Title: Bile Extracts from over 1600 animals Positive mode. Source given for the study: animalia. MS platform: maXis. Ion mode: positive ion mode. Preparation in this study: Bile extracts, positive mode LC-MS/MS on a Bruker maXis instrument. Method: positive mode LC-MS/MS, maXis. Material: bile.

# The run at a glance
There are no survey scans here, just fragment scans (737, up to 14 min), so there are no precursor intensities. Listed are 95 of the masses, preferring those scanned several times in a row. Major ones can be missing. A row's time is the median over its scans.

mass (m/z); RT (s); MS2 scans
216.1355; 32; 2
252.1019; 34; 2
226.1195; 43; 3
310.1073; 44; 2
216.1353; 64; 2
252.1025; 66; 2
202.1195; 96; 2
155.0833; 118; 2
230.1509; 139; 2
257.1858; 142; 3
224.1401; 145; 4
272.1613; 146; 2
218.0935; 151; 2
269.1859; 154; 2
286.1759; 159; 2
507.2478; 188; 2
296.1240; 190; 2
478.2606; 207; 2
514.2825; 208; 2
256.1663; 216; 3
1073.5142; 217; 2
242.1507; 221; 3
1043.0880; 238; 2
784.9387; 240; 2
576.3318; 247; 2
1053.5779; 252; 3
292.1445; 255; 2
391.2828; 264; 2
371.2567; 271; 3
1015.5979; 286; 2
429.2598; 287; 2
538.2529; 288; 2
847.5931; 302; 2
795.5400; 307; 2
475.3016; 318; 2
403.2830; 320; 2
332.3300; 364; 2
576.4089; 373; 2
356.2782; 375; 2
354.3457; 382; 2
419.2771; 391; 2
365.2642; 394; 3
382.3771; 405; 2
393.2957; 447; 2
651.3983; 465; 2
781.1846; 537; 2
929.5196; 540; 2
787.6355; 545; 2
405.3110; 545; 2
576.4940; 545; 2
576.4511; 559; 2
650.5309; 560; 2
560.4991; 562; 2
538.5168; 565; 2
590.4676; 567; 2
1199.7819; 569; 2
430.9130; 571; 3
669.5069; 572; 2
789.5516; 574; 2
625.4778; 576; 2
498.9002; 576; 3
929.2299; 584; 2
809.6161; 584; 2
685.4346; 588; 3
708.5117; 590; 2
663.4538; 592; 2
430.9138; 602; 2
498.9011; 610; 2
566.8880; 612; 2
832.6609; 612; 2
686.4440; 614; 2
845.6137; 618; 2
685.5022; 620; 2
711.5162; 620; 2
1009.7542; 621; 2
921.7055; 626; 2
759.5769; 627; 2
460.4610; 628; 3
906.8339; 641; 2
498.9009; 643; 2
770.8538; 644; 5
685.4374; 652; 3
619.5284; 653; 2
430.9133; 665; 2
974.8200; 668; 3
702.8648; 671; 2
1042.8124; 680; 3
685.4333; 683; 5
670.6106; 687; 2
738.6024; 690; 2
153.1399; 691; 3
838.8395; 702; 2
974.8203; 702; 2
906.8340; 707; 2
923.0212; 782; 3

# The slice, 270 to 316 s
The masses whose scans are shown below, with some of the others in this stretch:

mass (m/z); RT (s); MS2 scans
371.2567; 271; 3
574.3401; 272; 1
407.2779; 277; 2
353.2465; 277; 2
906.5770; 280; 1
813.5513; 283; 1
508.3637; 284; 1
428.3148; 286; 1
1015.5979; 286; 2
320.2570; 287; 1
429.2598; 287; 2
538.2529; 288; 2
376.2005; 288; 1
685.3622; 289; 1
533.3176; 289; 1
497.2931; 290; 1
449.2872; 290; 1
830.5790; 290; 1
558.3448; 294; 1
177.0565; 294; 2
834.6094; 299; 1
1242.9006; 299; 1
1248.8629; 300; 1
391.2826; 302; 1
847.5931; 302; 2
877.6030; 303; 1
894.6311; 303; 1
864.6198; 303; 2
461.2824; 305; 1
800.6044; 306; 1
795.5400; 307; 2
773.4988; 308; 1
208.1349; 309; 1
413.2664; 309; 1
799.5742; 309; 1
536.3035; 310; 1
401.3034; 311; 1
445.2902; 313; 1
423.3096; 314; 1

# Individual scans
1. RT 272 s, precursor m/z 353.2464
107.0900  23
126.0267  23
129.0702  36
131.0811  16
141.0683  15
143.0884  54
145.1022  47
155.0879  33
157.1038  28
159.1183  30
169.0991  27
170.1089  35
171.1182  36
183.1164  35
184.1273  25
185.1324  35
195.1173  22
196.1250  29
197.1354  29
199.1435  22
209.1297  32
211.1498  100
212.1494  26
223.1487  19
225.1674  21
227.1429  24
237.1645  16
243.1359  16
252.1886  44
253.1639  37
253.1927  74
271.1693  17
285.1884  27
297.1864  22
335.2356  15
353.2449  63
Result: Ion formula C24H33O2+; adduct and structure open. (p = 1.00). Likely class: Steroids and steroid derivatives.
Peak assignments: 129.0702 C10H9+ | 145.1022 C11H13+ | 159.1183 C12H15+ | 171.1182 C13H15+ | 183.1164 C14H15+ | 185.1324 C14H17+ | 195.1173 C15H15+ | 211.1498 C16H19+ | 223.1487 C17H19+ | 227.1429 C16H19O+ | 237.1645 C18H21+ | 271.1693 C18H23O2+ loss of C6H10 | 285.1884 C19H25O2+ loss of C5H8 | 297.1864 C20H25O2+ loss of C4H8 | 335.2356 C24H31O+ loss of H2O | 353.2449 precursor

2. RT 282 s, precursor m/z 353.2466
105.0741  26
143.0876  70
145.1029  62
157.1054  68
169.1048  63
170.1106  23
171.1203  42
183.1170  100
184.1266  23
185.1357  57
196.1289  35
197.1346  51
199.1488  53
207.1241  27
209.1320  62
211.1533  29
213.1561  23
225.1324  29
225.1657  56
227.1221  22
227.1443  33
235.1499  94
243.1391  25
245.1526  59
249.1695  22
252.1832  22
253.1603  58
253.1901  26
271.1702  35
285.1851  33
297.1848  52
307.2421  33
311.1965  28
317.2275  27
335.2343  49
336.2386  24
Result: Ion formula C24H33O2+; adduct and structure open. May be an in-source fragment. (p = 1.00).
Peak assignments: 143.0876 C11H11+ | 145.1029 C11H13+ | 183.1170 C14H15+ | 197.1346 C15H17+ | 199.1488 C15H19+ | 209.1320 C16H17+ | 225.1657 C17H21+ | 227.1443 C16H19O+ | 235.1499 C18H19+ | 243.1391 C16H19O2+ | 245.1526 C16H21O2+ | 253.1603 C18H21O+ | 271.1702 C18H23O2+ loss of C6H10 | 285.1851 C19H25O2+ loss of C5H8 | 297.1848 C20H25O2+ loss of C4H8 | 307.2421 C23H31+ loss of CH2O2 | 317.2275 C24H29+ loss of 2 H2O

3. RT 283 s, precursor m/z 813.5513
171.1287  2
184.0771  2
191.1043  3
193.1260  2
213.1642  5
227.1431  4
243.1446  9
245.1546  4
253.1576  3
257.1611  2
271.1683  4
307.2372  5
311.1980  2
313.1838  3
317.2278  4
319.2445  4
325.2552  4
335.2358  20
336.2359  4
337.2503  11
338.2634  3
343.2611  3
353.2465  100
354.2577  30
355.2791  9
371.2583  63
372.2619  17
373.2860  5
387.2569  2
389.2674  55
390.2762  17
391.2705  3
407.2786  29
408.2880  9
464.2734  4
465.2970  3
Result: Ion formula C48H77O10+; adduct and structure open. (p = 1.00). Likely class: Steroids and steroid derivatives.
Peak assignments: 213.1642 C16H21+ | 227.1431 C16H19O+ | 245.1546 C16H21O2+ | 271.1683 C18H23O2+ | 335.2358 C24H31O+ | 337.2503 C24H33O+ | 353.2465 C24H33O2+ | 371.2583 C24H35O3+ | 389.2674 C24H37O4+

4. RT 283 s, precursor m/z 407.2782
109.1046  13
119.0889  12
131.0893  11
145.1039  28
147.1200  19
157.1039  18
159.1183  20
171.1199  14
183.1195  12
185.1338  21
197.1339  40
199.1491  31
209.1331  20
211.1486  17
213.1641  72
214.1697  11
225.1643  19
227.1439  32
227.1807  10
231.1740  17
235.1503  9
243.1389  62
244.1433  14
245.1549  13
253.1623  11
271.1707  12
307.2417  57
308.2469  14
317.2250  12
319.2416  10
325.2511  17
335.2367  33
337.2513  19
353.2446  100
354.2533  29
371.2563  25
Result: [M+H]+ of 3-alpha-7-beta-12-keto (C24H38O5); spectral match. OC(=O)CCC(C)C1CCC2C3C(O)CC4CC(O)CCC4(C)C3CC(=O)C12C.
Peak assignments: 159.1183 C12H15+ | 185.1338 C14H17+ | 197.1339 C15H17+ | 199.1491 C15H19+ | 209.1331 C16H17+ | 211.1486 C16H19+ | 213.1641 C16H21+ | 231.1740 C16H23O+ | 245.1549 C16H21O2+ | 307.2417 C23H31+ | 317.2250 C24H29+ | 325.2511 C23H33O+ | 335.2367 C24H31O+ | 371.2563 C24H35O3+ loss of 2 H2O

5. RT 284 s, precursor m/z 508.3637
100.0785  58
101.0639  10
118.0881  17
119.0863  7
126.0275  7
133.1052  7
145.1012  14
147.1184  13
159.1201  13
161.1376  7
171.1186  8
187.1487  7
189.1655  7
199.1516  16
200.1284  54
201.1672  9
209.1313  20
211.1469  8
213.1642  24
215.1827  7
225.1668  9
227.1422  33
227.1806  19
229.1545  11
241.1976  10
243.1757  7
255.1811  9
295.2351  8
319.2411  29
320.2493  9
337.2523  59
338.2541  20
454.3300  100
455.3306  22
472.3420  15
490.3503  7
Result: [M+H]+ of C29H49NO6: Val-CA, CC(C)C(NC(=O)CCC(C)C1CCC2C3C(O)CC4CC(O)CCC4(C)C3CC(O)C12C)C(=O)O, or an isomer much like it. (p = 0.93).
Peak assignments: 118.0881 C5H12NO2+ | 119.0863 C9H11+ | 145.1012 C11H13+ | 147.1184 C11H15+ | 171.1186 C13H15+ | 187.1487 C14H19+ | 189.1655 C14H21+ | 200.1284 C10H18NO3+ | 209.1313 C16H17+ | 211.1469 C16H19+ | 213.1642 C16H21+ | 225.1668 C17H21+ | 227.1422 C16H19O+ | 227.1806 C17H23+ | 241.1976 C18H25+ | 243.1757 C17H23O+ | 472.3420 C29H46NO4+ loss of 2 H2O | 490.3503 C29H48NO5+ loss of H2O

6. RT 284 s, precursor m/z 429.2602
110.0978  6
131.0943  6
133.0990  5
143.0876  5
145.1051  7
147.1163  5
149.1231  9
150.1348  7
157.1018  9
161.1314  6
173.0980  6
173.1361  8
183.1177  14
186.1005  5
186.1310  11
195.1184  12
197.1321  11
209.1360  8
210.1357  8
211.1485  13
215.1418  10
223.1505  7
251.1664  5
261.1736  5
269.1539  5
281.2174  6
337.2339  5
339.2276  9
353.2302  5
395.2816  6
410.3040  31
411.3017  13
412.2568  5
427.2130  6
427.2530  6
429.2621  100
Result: Tentative composition C24H38NaO5+. A better scan would help confirm this.

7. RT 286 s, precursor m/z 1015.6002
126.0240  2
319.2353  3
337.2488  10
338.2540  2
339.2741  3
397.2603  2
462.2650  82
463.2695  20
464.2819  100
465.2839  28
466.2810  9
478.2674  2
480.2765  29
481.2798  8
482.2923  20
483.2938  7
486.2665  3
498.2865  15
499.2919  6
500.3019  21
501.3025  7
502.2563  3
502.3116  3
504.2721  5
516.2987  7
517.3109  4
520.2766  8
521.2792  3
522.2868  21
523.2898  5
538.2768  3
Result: C54H88NaO16+; most likely C27H44O8 as [2M+Na]+. No structure assigned. This ion alone may not settle the call. (p = 0.73).
Peak assignments: 337.2488 C22H34NaO+

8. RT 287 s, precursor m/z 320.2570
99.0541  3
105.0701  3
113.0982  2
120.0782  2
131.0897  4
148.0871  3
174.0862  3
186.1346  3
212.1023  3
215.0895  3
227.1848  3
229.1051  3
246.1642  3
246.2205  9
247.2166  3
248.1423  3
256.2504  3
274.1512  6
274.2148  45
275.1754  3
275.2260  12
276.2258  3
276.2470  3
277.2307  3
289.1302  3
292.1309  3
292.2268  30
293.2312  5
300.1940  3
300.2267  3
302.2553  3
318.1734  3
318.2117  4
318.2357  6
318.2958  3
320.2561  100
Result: C20H34NO2+; most likely C20H33NO2 as [M+H]+. No structure assigned. (p = 0.80).
Possible structures for C20H33NO2 [M+H]+ (probability): ethyl 4-(undecylamino)benzoate, CCCCCCCCCCCNc1ccc(C(=O)OCC)cc1 23% | other 77%
Peak assignments: 105.0701 C8H9+ | 246.2205 C17H28N+ loss of C3H6O2 | 274.2148 C18H28NO+ loss of C2H6O | 292.2268 C18H30NO2+ loss of C2H4 | 320.2561 precursor

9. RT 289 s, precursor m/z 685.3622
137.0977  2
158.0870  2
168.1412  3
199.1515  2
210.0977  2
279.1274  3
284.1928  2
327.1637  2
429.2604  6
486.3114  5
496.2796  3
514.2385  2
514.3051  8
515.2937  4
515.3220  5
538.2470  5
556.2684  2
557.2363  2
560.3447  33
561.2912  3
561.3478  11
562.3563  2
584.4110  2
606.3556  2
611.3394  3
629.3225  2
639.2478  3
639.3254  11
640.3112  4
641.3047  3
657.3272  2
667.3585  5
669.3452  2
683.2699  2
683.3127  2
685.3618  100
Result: Losses from the precursor: H2O to 667.3585, C2H7N to 640.3112, C2H6O to 639.3254. No confident formula. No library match.

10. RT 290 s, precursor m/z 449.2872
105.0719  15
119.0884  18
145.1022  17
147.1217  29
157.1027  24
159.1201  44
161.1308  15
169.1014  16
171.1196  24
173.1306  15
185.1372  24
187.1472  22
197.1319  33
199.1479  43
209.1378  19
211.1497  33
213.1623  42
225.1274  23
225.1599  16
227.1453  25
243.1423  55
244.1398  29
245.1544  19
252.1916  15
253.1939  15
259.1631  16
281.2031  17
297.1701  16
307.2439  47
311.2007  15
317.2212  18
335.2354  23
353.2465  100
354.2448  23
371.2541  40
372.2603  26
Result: Tentative composition C26H41O6+. (p = 0.55).
Possible structures for C26H40O6 [M+H]+ (probability): CC(=O)OC1CC2CC(O)CCC2(C)C2CC(=O)C3(C)C(C(C)CCC(=O)O)CCC3C12 21% | COC(=O)CCC(C)C1CCC2C3C(O)CC4CC(OC=O)CCC4(C)C3CC(=O)C12C 5% | CC(=O)OC1CCC2(C)C(C1)CC(O)C1C2CC(=O)C2(C)C(C(C)CCC(=O)O)CCC12 (in silico) 4% | other 70%
Peak assignments: 105.0719 C8H9+ | 145.1022 C11H13+ | 157.1027 C12H13+ | 169.1014 C13H13+ | 187.1472 C14H19+ | 197.1319 C15H17+ | 199.1479 C15H19+ | 209.1378 C9H21O5+ | 211.1497 C16H19+ | 213.1623 C16H21+ | 225.1274 C16H17O+ | 227.1453 C16H19O+ | 245.1544 C16H21O2+ | 253.1939 C19H25+ | 297.1701 C16H25O5+ | 307.2439 C23H31+ | 335.2354 C24H31O+ | 353.2465 C24H33O2+

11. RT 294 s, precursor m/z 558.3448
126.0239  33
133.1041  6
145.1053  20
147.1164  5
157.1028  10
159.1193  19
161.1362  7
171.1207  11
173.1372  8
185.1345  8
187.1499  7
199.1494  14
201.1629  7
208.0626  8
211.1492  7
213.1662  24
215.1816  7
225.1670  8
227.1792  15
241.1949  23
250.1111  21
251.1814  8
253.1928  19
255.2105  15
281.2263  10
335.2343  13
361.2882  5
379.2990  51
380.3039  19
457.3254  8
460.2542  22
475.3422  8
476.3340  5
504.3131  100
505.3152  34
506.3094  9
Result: C29H52NO7S+; most likely C29H51NO7S as [M+H]+. No structure assigned. (p = 0.89).
Possible structures for C29H51NO7S [M+H]+ (probability): CC(CCCC(C)C1CCC2C3C(O)CC4CC(O)CCC4(C)C3CC(O)C12C)C(=O)NCCS(=O)(=O)O 44% | other 56%
Peak assignments: 126.0239 C2H8NO3S+ | 133.1041 C7H17S+ | 145.1053 C8H17S+ | 147.1164 C11H15+ | 157.1028 C12H13+ | 159.1193 C9H19S+ | 161.1362 C9H21S+ | 171.1207 C10H19S+ | 173.1372 C10H21S+ | 187.1499 C14H19+ | 199.1494 C15H19+ | 201.1629 C15H21+ | 211.1492 C16H19+ | 225.1670 C14H25S+ | 227.1792 C17H23+ | 241.1949 C18H25+ | 250.1111 C10H20NO4S+ | 255.2105 C19H27+ | 281.2263 C21H29+ | 361.2882 C27H37+ | 379.2990 C27H39O+ | 460.2542 C26H38NO4S+ | 504.3131 C29H46NO4S+ loss of 3 H2O

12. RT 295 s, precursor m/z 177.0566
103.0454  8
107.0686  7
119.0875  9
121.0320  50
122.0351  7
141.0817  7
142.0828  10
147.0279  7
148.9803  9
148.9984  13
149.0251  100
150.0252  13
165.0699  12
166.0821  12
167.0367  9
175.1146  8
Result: Tentative composition C7H13O3S+. May be an in-source fragment. Some main peaks are unassigned, so the spectrum may be mixed.

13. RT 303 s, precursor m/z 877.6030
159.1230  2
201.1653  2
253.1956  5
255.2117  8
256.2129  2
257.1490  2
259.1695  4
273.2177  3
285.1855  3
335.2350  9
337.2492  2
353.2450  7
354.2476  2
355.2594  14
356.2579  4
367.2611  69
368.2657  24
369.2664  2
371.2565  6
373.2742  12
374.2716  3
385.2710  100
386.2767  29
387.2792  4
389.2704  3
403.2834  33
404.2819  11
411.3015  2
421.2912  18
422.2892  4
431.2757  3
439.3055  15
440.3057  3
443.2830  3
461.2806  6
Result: Tentative composition C50H85O12+. This ion alone may not settle the call. (p = 0.60).
Peak assignments: 253.1956 C19H25+ | 255.2117 C19H27+ | 335.2350 C24H31O+ | 353.2450 C24H33O2+ | 367.2611 C25H35O2+ | 371.2565 C24H35O3+ | 373.2742 C24H37O3+ | 385.2710 C25H37O3+ | 403.2834 C25H39O4+ | 421.2912 C32H37+

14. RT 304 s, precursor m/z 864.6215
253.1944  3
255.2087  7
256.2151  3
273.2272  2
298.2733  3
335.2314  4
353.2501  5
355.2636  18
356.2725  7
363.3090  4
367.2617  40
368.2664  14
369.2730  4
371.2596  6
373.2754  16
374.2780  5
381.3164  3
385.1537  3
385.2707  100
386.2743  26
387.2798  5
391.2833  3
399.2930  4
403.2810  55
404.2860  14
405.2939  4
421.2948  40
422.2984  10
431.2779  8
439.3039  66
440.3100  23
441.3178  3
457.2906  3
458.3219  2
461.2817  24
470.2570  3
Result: Tentative composition C48H86N3O10+. This ion alone may not settle the call. (p = 0.57).
Peak assignments: 255.2087 C14H27N2O2+ | 353.2501 C24H33O2+ | 356.2725 C22H34N3O+ | 371.2596 C24H35O3+ | 373.2754 C24H37O3+ | 385.2707 C20H37N2O5+ | 403.2810 C20H39N2O6+

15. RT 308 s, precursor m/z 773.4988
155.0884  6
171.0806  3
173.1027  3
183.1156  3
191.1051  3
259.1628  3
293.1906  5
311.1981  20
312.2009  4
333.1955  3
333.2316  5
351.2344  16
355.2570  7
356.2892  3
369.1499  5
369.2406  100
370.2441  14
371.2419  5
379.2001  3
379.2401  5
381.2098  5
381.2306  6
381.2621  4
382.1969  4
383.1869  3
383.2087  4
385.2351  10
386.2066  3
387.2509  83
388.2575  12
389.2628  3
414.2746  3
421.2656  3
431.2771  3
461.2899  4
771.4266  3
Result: Tentative composition C48H69O8+. (p = 0.69).
Peak assignments: 293.1906 C21H25O+ | 333.2316 C17H33O6+ | 351.2344 C24H31O2+ | 369.1499 C25H21O3+ | 369.2406 C24H33O3+ | 379.2401 C29H31+ | 381.2098 C24H29O4+ | 381.2306 C21H33O6+ | 385.2351 C24H33O4+ | 387.2509 C24H35O4+

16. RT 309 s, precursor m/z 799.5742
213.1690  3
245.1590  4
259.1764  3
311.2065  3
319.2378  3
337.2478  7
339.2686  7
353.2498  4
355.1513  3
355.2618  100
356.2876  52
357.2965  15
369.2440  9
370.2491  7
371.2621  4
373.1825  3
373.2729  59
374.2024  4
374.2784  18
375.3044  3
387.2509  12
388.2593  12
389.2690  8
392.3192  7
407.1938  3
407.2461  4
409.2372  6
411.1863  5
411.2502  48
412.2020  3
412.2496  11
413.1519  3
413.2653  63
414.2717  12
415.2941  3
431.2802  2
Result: Tentative composition C48H79O9+. This ion alone may not settle the call. (p = 0.54).
Peak assignments: 339.2686 C24H35O+ | 355.2618 C24H35O2+ | 369.2440 C24H33O3+ | 371.2621 C24H35O3+ | 373.2729 C24H37O3+ | 387.2509 C24H35O4+ | 389.2690 C24H37O4+ | 407.2461 C23H35O6+ | 409.2372 C26H33O4+ | 411.2502 C26H35O4+

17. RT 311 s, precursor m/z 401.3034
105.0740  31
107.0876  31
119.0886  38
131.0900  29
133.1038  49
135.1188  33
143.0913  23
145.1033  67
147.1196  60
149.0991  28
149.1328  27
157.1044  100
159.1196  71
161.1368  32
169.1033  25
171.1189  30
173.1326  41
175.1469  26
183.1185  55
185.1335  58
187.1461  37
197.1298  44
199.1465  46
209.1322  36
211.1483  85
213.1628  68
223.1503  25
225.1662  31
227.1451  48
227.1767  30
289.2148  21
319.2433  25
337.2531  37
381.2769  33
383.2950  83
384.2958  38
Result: Ion formula C26H41O3+; adduct and structure open. (p = 1.00).
Peak assignments: 135.1188 C10H15+ | 145.1033 C11H13+ | 149.1328 C11H17+ | 169.1033 C13H13+ | 171.1189 C13H15+ | 173.1326 C13H17+ | 175.1469 C13H19+ | 183.1185 C14H15+ | 185.1335 C14H17+ | 209.1322 C16H17+ | 211.1483 C16H19+ | 213.1628 C16H21+ | 225.1662 C17H21+ | 227.1451 C16H19O+ | 289.2148 C19H29O2+ | 319.2433 C24H31+ | 337.2531 C24H33O+ | 383.2950 C26H39O2+ loss of H2O

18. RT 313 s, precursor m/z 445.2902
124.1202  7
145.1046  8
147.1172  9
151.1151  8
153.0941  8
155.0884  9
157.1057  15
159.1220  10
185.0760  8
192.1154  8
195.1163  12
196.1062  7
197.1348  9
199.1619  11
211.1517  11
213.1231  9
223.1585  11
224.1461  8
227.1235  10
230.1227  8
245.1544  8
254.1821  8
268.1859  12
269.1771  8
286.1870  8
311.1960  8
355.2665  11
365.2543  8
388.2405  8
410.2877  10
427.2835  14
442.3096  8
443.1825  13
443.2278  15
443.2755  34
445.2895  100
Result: Losses from the precursor: H2O to 427.2835. No confident formula. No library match.

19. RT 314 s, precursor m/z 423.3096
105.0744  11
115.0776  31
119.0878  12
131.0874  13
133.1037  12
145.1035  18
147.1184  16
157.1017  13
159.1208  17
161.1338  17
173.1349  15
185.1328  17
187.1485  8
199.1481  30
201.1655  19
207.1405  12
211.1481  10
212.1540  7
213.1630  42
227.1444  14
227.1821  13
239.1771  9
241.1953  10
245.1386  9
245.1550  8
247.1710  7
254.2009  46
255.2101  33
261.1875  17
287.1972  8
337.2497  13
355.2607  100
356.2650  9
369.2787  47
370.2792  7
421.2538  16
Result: Ion formula C25H43O5+; adduct and structure open. (p = 0.97).
Possible structures for C25H42O5 [M+H]+ (probability): Cholic Acid, Methyl Ester, COC(=O)CCC(C)C1CCC2C3C(O)CC4CC(O)CCC4(C)C3CC(O)C12C 15% | CC(CCC(=O)O)C1CCC2C1(C)C(O)CC1C3(C)CCC(O)CC3CC(O)C12C 12% | COC1CCC2(C)C(C1)CC(O)C1C2CC(O)C2(C)C(C(C)CCC(=O)O)CCC12 7% | COC1CC2C(C(O)CC3CC(O)CCC32C)C2CCC(C(C)CCC(=O)O)C12C 4% | 7-Methyl-cholic acid, CC(CCC(=O)O)C1CCC2C3C(CC(O)C12C)C1(C)CCC(O)CC1CC3(C)O 4% | other 58%
Peak assignments: 131.0874 C10H11+ | 147.1184 C11H15+ | 157.1017 C12H13+ | 161.1338 C12H17+ | 185.1328 C14H17+ | 187.1485 C14H19+ | 199.1481 C15H19+ | 201.1655 C15H21+ | 207.1405 C13H19O2+ | 211.1481 C16H19+ | 213.1630 C16H21+ | 227.1444 C16H19O+ | 227.1821 C17H23+ | 245.1386 C12H21O5+ | 247.1710 C16H23O2+ | 261.1875 C17H25O2+ | 355.2607 C24H35O2+ | 369.2787 C25H37O2+ loss of 3 H2O

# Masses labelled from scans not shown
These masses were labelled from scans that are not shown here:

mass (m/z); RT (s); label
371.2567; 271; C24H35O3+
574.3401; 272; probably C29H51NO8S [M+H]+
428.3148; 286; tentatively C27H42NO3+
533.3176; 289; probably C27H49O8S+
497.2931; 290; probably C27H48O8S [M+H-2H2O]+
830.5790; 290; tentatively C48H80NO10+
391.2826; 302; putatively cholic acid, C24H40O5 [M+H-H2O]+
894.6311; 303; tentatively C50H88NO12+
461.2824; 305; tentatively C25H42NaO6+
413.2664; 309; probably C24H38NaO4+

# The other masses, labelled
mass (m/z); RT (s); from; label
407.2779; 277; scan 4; putatively 3-alpha-7-beta-12-keto, C24H38O5 [M+H]+
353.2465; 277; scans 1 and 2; C24H33O2+
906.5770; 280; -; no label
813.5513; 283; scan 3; C48H77O10+
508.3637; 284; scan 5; Val-CA or an isomer, C29H49NO6 [M+H]+
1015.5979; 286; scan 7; probably C27H44O8 [2M+Na]+
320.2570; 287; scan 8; probably C20H33NO2 [M+H]+
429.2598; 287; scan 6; tentatively C24H38NaO5+
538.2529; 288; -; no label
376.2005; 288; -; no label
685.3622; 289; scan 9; no label
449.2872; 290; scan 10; tentatively C26H41O6+
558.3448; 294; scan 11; probably C29H51NO7S [M+H]+
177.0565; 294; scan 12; tentatively C7H13O3S+ (the spectrum may be mixed)
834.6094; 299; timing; probably [2M+NH4]+ of the molecule that gives 391.2826 (putatively cholic acid)
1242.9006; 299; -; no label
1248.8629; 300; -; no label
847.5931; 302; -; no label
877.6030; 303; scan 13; tentatively C50H85O12+
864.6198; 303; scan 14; tentatively C48H86N3O10+
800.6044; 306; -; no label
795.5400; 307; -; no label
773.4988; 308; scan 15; tentatively C48H69O8+
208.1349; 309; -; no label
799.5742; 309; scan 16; tentatively C48H79O9+
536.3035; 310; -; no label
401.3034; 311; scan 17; C26H41O3+
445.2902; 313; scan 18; no label
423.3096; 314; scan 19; C25H43O5+

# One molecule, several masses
- At 302 s, 2 masses probably come from one molecule, putatively cholic acid (C24H40O5): 391.2826 [M+H-H2O]+ and 834.6094 [2M+NH4]+.